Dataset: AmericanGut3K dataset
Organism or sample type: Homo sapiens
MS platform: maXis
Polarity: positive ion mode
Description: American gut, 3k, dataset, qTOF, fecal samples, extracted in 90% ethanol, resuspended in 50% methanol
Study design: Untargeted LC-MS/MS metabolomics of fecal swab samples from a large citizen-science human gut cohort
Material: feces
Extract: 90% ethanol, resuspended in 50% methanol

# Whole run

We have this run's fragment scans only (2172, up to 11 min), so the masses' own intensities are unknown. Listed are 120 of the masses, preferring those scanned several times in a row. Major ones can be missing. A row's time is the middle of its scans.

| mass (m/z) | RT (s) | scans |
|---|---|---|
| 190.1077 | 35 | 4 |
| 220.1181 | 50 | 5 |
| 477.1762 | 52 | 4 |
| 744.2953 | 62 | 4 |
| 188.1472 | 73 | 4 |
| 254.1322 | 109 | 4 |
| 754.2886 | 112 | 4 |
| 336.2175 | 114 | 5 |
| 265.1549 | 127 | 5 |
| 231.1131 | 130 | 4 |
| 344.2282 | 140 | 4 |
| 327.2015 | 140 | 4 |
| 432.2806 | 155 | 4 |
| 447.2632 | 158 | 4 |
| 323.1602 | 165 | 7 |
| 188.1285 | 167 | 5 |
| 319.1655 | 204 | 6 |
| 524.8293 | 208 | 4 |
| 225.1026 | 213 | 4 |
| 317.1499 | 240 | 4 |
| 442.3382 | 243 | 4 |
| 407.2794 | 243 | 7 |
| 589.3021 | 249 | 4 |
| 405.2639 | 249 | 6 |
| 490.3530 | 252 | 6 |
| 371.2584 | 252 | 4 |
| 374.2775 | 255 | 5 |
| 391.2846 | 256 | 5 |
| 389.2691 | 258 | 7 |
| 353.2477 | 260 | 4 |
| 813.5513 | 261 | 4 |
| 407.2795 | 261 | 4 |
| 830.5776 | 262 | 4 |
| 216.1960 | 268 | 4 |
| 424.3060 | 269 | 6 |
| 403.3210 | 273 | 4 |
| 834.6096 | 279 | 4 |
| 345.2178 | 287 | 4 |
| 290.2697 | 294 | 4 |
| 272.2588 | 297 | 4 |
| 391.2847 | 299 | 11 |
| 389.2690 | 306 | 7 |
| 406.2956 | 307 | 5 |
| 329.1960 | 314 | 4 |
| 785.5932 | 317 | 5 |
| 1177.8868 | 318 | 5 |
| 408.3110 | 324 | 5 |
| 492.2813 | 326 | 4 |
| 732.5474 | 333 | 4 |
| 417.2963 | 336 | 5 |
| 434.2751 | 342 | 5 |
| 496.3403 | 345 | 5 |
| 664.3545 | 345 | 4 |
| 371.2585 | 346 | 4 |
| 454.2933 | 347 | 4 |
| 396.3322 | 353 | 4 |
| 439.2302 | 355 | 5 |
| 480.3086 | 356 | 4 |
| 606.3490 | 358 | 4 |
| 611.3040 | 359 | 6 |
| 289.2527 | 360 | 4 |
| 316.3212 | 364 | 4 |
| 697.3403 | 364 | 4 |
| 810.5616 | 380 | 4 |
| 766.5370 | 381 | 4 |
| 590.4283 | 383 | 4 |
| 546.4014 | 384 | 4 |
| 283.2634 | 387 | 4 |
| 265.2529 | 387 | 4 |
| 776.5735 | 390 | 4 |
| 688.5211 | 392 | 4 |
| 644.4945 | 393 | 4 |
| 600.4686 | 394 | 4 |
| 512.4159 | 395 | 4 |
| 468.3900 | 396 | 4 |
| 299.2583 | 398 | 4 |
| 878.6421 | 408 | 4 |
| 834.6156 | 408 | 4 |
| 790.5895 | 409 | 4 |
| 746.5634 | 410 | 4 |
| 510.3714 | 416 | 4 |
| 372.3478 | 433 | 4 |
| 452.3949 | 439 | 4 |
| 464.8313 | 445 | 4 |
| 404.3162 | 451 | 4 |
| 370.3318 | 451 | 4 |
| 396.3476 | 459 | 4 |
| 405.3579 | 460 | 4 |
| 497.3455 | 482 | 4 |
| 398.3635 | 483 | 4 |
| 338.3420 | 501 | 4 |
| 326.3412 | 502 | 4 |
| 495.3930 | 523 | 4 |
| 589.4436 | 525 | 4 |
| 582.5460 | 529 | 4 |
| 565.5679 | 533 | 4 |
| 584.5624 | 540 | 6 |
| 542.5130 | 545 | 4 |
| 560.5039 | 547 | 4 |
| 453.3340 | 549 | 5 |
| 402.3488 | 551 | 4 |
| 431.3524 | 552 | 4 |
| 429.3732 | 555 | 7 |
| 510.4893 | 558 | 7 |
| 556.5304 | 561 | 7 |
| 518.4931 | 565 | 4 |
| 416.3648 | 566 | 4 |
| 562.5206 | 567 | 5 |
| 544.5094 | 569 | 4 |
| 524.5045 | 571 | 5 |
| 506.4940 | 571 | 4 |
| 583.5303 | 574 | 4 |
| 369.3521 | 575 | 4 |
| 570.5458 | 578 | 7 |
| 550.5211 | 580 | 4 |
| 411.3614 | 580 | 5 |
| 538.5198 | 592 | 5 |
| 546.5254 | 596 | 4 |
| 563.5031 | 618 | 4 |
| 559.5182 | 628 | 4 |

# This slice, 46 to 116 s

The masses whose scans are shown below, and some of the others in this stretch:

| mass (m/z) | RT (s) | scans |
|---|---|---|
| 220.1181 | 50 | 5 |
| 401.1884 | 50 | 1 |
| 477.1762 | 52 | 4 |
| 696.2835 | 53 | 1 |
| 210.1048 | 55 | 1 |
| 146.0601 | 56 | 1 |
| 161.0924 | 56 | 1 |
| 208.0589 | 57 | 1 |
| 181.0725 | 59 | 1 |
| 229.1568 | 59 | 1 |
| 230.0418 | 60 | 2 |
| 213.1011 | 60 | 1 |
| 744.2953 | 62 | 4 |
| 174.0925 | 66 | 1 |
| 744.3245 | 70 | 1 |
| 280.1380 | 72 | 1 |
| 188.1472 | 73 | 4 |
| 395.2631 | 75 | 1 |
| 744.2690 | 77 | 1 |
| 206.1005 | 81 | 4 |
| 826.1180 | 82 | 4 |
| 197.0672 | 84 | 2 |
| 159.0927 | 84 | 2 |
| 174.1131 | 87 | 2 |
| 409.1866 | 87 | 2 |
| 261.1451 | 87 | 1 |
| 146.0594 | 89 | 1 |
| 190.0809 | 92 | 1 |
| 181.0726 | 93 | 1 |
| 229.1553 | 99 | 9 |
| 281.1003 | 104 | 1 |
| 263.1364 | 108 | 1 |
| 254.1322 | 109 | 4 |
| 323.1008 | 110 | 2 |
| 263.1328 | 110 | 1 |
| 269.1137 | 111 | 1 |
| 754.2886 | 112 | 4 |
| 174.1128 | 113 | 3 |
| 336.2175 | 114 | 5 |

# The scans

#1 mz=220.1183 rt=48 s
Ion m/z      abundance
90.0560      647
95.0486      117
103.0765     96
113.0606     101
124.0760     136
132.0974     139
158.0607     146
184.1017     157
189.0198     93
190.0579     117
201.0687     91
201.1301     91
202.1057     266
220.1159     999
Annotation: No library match. No formula scored well.

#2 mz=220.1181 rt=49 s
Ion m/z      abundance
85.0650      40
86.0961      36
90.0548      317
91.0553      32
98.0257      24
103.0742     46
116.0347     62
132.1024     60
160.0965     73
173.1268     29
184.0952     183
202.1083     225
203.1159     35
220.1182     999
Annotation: Likely pantothenic acid, CC(C)(CO)C(O)C(=O)NCCC(=O)O (C9H17NO5, [M+H]+). (p = 0.79).
Possible structures for C9H17NO5 [M+H]+ (probability): pantothenic acid, CC(C)(CO)C(O)C(=O)NCCC(=O)O, p=0.79; other, p=0.21
Assigned peaks: 220.1182 = precursor; 202.1083 = C9H16NO4+; 160.0965 = C7H14NO3+; 132.1024 = C6H14NO2+; 116.0347 = C4H6NO3+; 90.0548 = C3H8NO2+; 86.0961 = C5H12N+; 85.0650 = C5H9O+

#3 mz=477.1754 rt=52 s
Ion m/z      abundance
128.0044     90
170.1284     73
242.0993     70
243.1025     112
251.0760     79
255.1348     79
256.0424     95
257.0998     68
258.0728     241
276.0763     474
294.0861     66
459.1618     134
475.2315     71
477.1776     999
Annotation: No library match. No formula scored well. By mass alone: 170.1284 C8H16N3O+.

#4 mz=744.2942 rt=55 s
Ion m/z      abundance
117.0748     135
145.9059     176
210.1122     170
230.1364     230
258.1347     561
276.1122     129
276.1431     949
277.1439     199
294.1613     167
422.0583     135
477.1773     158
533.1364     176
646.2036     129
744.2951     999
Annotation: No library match. No formula scored well.

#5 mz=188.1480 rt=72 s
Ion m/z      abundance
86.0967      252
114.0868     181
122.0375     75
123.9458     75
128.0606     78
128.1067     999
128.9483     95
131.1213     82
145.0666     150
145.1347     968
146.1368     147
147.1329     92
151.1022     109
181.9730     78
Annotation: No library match. No formula scored well. By mass alone: 86.0967 C5H12N+. Commonly read as 86.0967 (leucine or isoleucine immonium), though other structures fit.

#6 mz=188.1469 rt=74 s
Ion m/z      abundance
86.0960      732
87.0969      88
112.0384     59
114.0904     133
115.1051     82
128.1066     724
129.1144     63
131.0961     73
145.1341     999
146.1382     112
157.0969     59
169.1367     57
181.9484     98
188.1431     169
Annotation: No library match. No formula scored well. By mass alone: 86.0960 C5H12N+. Commonly read as 86.0960 (leucine or isoleucine immonium), though other structures fit.

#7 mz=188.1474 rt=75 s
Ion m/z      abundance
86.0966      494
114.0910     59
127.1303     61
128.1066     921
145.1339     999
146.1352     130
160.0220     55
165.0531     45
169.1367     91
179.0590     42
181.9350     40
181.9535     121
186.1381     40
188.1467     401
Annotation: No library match. No formula scored well. By mass alone: 86.0966 C5H12N+. Commonly read as 86.0966 (leucine or isoleucine immonium), though other structures fit.

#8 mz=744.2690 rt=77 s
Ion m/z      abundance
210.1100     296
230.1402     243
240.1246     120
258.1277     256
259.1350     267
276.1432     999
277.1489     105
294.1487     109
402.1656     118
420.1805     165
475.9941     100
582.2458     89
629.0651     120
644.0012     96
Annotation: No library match. No formula scored well.

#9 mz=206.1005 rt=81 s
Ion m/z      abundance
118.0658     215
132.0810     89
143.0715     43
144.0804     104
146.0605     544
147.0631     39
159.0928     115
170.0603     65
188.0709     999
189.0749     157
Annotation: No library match. No formula scored well. By mass alone: 144.0804 C10H10N+, 132.0810 C9H10N+, 118.0658 C8H8N+.

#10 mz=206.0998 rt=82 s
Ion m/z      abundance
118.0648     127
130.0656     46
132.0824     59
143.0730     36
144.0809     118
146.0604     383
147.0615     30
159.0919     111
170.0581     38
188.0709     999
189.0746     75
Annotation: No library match. No formula scored well. By mass alone: 144.0809 C10H10N+, 118.0648 C8H8N+.

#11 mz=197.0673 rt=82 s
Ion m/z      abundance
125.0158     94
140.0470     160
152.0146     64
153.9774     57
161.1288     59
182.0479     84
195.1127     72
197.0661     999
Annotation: Best ion formula, uncertain: C7H9N4O3+.

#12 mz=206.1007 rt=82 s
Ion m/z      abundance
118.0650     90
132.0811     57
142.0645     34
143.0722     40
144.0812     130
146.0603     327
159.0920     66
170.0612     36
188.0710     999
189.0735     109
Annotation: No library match. No formula scored well. By mass alone: 144.0812 C10H10N+, 132.0811 C9H10N+, 118.0650 C8H8N+.

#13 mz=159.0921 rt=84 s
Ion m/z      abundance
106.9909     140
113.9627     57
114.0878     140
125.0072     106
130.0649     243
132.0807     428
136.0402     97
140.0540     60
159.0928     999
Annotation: Composition C10H11N2+; not identified further. This scan alone may not settle the call. (p = 0.96).
Possible structures (probability): 1,2,3,4-tetrahydropyrrolo[2,3-b]indole, c1ccc2c3c([nH]c2c1)NCC3 as [M+H]+, p=0.17; 2-amino-1-(1H-indol-3-yl)ethanol, NCC(O)c1c[nH]c2ccccc12 as [M+H-H2O]+, p=0.03; other, p=0.80
Assigned peaks: 159.0928 = precursor; 132.0807 = C9H10N+; 130.0649 = C9H8N+

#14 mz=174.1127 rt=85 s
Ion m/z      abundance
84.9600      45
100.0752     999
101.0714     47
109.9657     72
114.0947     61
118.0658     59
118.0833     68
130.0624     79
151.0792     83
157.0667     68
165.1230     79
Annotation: Ion C8H16NO3+, likely [M+H]+ of C8H15NO3; structure open. (p = 0.96).
Possible structures for C8H15NO3 [M+H]+ (probability): methyl 3-morpholin-4-ylpropanoate, COC(=O)CCN1CCOCC1, p=0.12; other, p=0.88
Assigned peaks: 100.0752 = C5H10NO+

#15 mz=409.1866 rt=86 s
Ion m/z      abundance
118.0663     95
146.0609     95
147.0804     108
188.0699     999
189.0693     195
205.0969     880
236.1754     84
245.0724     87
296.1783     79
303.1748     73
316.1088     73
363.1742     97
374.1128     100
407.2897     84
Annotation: Composition C22H25N4O4+; not identified further. (p = 0.94).
Assigned peaks: 316.1088 = C19H14N3O2+; 205.0969 = C11H13N2O2+; 189.0693 = C15H9+; 188.0699 = C11H10NO2+; 147.0804 = C10H11O+; 146.0609 = C9H8NO+

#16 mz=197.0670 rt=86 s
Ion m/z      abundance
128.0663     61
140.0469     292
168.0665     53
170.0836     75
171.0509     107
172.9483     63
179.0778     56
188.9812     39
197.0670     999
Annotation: Ion C7H9N4O3+, likely [M+H]+ of C7H8N4O3; structure open.

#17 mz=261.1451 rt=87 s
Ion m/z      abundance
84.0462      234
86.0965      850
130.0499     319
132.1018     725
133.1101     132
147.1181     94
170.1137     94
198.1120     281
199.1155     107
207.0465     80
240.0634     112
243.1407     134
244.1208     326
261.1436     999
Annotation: Tentatively gamma-Glutamylleucine, CC(C)CC(NC(=O)CCC(N)C(=O)O)C(=O)O or a related isomer (C11H20N2O5, [M+H]+). (p = 0.53). Class: Carboxylic acids and derivatives. This scan alone may not settle the call.
Possible structures for C11H20N2O5 [M+H]+ (probability): gamma-Glutamylleucine, CC(C)CC(NC(=O)CCC(N)C(=O)O)C(=O)O, p=0.29; gamma-Glu-Ile, CCC(C)C(NC(=O)CCC(N)C(=O)O)C(=O)O, p=0.23; 2-[[(4S)-4-amino-4-carboxybutanoyl]amino]hexanoic acid, CCCCC(NC(=O)CCC(N)C(=O)O)C(=O)O, p=0.05; other, p=0.43
Assigned peaks: 261.1436 = precursor; 198.1120 = C10H16NO3+; 132.1018 = C6H14NO2+; 130.0499 = C5H8NO3+; 86.0965 = C5H12N+

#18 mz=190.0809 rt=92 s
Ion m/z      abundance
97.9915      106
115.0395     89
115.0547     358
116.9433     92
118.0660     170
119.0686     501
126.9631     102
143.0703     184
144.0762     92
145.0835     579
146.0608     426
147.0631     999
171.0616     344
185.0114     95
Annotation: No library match. No formula scored well. By mass alone: 144.0762 C5H10N3O2+, 115.0547 C9H7+, 115.0395 C5H7O3+.

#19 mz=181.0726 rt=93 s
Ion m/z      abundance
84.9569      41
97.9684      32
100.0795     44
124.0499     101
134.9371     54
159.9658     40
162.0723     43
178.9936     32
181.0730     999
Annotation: Composition C7H9N4O2+; not identified further. This scan alone may not settle the call.

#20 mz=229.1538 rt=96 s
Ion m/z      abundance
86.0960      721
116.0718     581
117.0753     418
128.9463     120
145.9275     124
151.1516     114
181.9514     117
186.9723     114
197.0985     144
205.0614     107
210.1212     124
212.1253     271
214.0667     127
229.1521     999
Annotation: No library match. No formula scored well. By mass alone: 86.0960 C5H12N+. Commonly read as 86.0960 (leucine or isoleucine immonium), though other structures fit.

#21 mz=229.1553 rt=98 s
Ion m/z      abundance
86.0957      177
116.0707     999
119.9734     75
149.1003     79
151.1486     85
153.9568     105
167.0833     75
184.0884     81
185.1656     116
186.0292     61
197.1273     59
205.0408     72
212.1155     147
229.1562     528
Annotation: Ion C11H21N2O3+, likely [M+H]+ of C11H20N2O3; structure open. This scan alone may not settle the call. (p = 0.91).
Possible structures for C11H20N2O3 [M+H]+ (probability): H-Ile-Pro-OH, CCC(C)C(N)C(=O)N1CCCC1C(=O)O, p=0.08; Leucylproline, CC(C)CC(N)C(=O)N1CCCC1C(=O)O, p=0.05; other, p=0.87
Assigned peaks: 229.1562 = precursor; 185.1656 = C10H21N2O+; 116.0707 = C5H10NO2+; 86.0957 = C5H12N+

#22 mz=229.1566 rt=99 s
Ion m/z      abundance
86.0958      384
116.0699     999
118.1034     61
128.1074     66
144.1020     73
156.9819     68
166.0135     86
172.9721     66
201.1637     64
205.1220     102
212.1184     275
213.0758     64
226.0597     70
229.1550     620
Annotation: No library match. No formula scored well. By mass alone: 144.1020 C7H14NO2+, 128.1074 C7H14NO+.

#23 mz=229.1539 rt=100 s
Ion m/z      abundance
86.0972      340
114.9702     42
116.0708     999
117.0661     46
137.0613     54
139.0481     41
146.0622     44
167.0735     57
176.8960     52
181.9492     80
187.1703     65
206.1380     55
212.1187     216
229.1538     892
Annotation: Ion C11H21N2O3+, likely [M+H]+ of C11H20N2O3; structure open. (p = 0.90). Class: Carboxylic acids and derivatives. This scan alone may not settle the call.
Assigned peaks: 229.1538 = precursor; 117.0661 = C4H9N2O2+; 116.0708 = C5H10NO2+; 86.0972 = C5H12N+

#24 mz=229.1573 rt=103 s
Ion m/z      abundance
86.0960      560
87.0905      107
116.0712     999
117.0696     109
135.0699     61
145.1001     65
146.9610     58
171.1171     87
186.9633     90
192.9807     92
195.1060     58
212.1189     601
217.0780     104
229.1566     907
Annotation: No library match. No formula scored well. By mass alone: 171.1171 C13H15+, 117.0696 C9H9+.

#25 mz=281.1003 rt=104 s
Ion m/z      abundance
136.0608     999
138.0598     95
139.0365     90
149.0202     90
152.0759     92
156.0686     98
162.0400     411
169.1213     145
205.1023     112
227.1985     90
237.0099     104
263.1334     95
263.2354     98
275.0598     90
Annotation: Ion C10H13N6O4+, likely [M+H]+ of C10H12N6O4; structure open. This scan alone may not settle the call. (p = 0.82).
Possible structures for C10H12N6O4 [M+H]+ (probability): 3-hydroxy-2-(7H-purin-6-ylcarbamoylamino)butanoic acid, CC(O)C(NC(=O)Nc1ncnc2nc[nH]c12)C(=O)O, p=0.25; CC(O)C(NC(=O)Nc1ncnc2[nH]ncc12)C(=O)O, p=0.03; 5-(6-aminopurin-9-yl)-3,4-dihydroxyoxolane-2-carboxamide, NC(=O)C1OC(n2cnc3c(N)ncnc32)C(O)C1O, p=0.03; other, p=0.69
Assigned peaks: 136.0608 = C4H10NO4+

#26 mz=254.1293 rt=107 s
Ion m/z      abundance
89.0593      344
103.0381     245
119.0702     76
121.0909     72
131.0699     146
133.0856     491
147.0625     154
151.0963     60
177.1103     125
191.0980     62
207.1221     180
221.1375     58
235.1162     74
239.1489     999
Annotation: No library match. No formula scored well.

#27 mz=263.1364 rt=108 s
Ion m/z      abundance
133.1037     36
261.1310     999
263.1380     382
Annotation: Best ion formula, uncertain: C12H20N2NaO3+. This ion alone may not settle the call.

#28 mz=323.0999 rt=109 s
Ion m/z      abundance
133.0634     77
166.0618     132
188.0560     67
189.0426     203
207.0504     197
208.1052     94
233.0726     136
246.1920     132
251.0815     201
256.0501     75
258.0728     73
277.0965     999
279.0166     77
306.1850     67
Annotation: Best ion formula, uncertain: C11H20N2O7P+. This scan alone may not settle the call.

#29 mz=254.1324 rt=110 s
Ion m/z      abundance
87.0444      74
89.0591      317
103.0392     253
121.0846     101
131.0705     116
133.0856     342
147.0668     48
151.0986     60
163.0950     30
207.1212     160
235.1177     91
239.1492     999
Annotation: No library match. No formula scored well.

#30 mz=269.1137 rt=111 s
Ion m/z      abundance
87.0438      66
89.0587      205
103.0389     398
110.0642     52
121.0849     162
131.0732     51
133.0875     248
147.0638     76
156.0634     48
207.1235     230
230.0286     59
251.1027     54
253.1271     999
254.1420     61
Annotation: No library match. No formula scored well. By mass alone: 103.0389 C4H7O3+, 87.0438 C4H7O2+.

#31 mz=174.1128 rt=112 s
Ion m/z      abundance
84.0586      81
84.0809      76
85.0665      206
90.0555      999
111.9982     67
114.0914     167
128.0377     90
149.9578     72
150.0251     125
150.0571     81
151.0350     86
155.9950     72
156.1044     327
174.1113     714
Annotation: Ion C8H16NO3+, likely [M+H]+ of C8H15NO3; structure open. This scan alone may not settle the call. (p = 0.85).
Assigned peaks: 174.1113 = precursor; 114.0914 = C6H12NO+; 90.0555 = C3H8NO2+; 84.0809 = C5H10N+

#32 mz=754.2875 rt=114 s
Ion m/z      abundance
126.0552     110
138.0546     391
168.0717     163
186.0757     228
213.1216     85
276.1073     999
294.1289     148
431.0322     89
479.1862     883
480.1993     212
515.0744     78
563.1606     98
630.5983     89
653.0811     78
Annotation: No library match. No formula scored well. By mass alone: 138.0546 C7H8NO2+, 126.0552 C6H8NO2+.

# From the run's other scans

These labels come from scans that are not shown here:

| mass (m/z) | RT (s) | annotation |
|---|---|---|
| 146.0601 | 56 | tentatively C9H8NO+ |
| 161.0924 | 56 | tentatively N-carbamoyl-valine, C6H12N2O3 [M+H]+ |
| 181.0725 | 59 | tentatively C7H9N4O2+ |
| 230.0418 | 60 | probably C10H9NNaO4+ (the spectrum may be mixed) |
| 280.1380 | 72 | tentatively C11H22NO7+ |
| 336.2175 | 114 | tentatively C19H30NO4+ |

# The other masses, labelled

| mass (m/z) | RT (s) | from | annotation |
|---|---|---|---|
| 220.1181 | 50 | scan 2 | likely pantothenic acid, C9H17NO5 [M+H]+ |
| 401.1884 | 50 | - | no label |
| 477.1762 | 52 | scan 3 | no label |
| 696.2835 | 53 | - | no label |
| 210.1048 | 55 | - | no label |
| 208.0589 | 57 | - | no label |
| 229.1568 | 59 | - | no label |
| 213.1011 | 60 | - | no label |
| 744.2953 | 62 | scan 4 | no label |
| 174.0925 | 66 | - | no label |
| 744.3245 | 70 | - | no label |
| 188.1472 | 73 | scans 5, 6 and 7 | no label |
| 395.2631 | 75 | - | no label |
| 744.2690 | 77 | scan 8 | no label |
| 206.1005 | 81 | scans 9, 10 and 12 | no label |
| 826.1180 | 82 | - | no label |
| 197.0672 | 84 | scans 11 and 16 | probably C7H8N4O3 [M+H]+ |
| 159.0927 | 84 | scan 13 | probably C10H11N2+ |
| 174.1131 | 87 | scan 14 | probably C8H15NO3 [M+H]+ |
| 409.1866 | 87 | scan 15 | C22H25N4O4+ |
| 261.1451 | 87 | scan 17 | tentatively gamma-Glutamylleucine or an isomer, C11H20N2O5 [M+H]+ |
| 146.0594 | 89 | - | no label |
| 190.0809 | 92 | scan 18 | no label |
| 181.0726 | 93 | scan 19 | probably C7H9N4O2+ |
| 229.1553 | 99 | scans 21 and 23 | probably C11H20N2O3 [M+H]+ |
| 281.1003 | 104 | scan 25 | probably C10H12N6O4 [M+H]+ |
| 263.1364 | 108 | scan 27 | tentatively C12H20N2NaO3+ |
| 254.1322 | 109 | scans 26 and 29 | no label |
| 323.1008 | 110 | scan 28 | tentatively C11H20N2O7P+ |
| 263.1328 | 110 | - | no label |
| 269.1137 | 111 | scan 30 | no label |
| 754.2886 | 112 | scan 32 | no label |
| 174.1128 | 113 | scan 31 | probably C8H15NO3 [M+H]+ |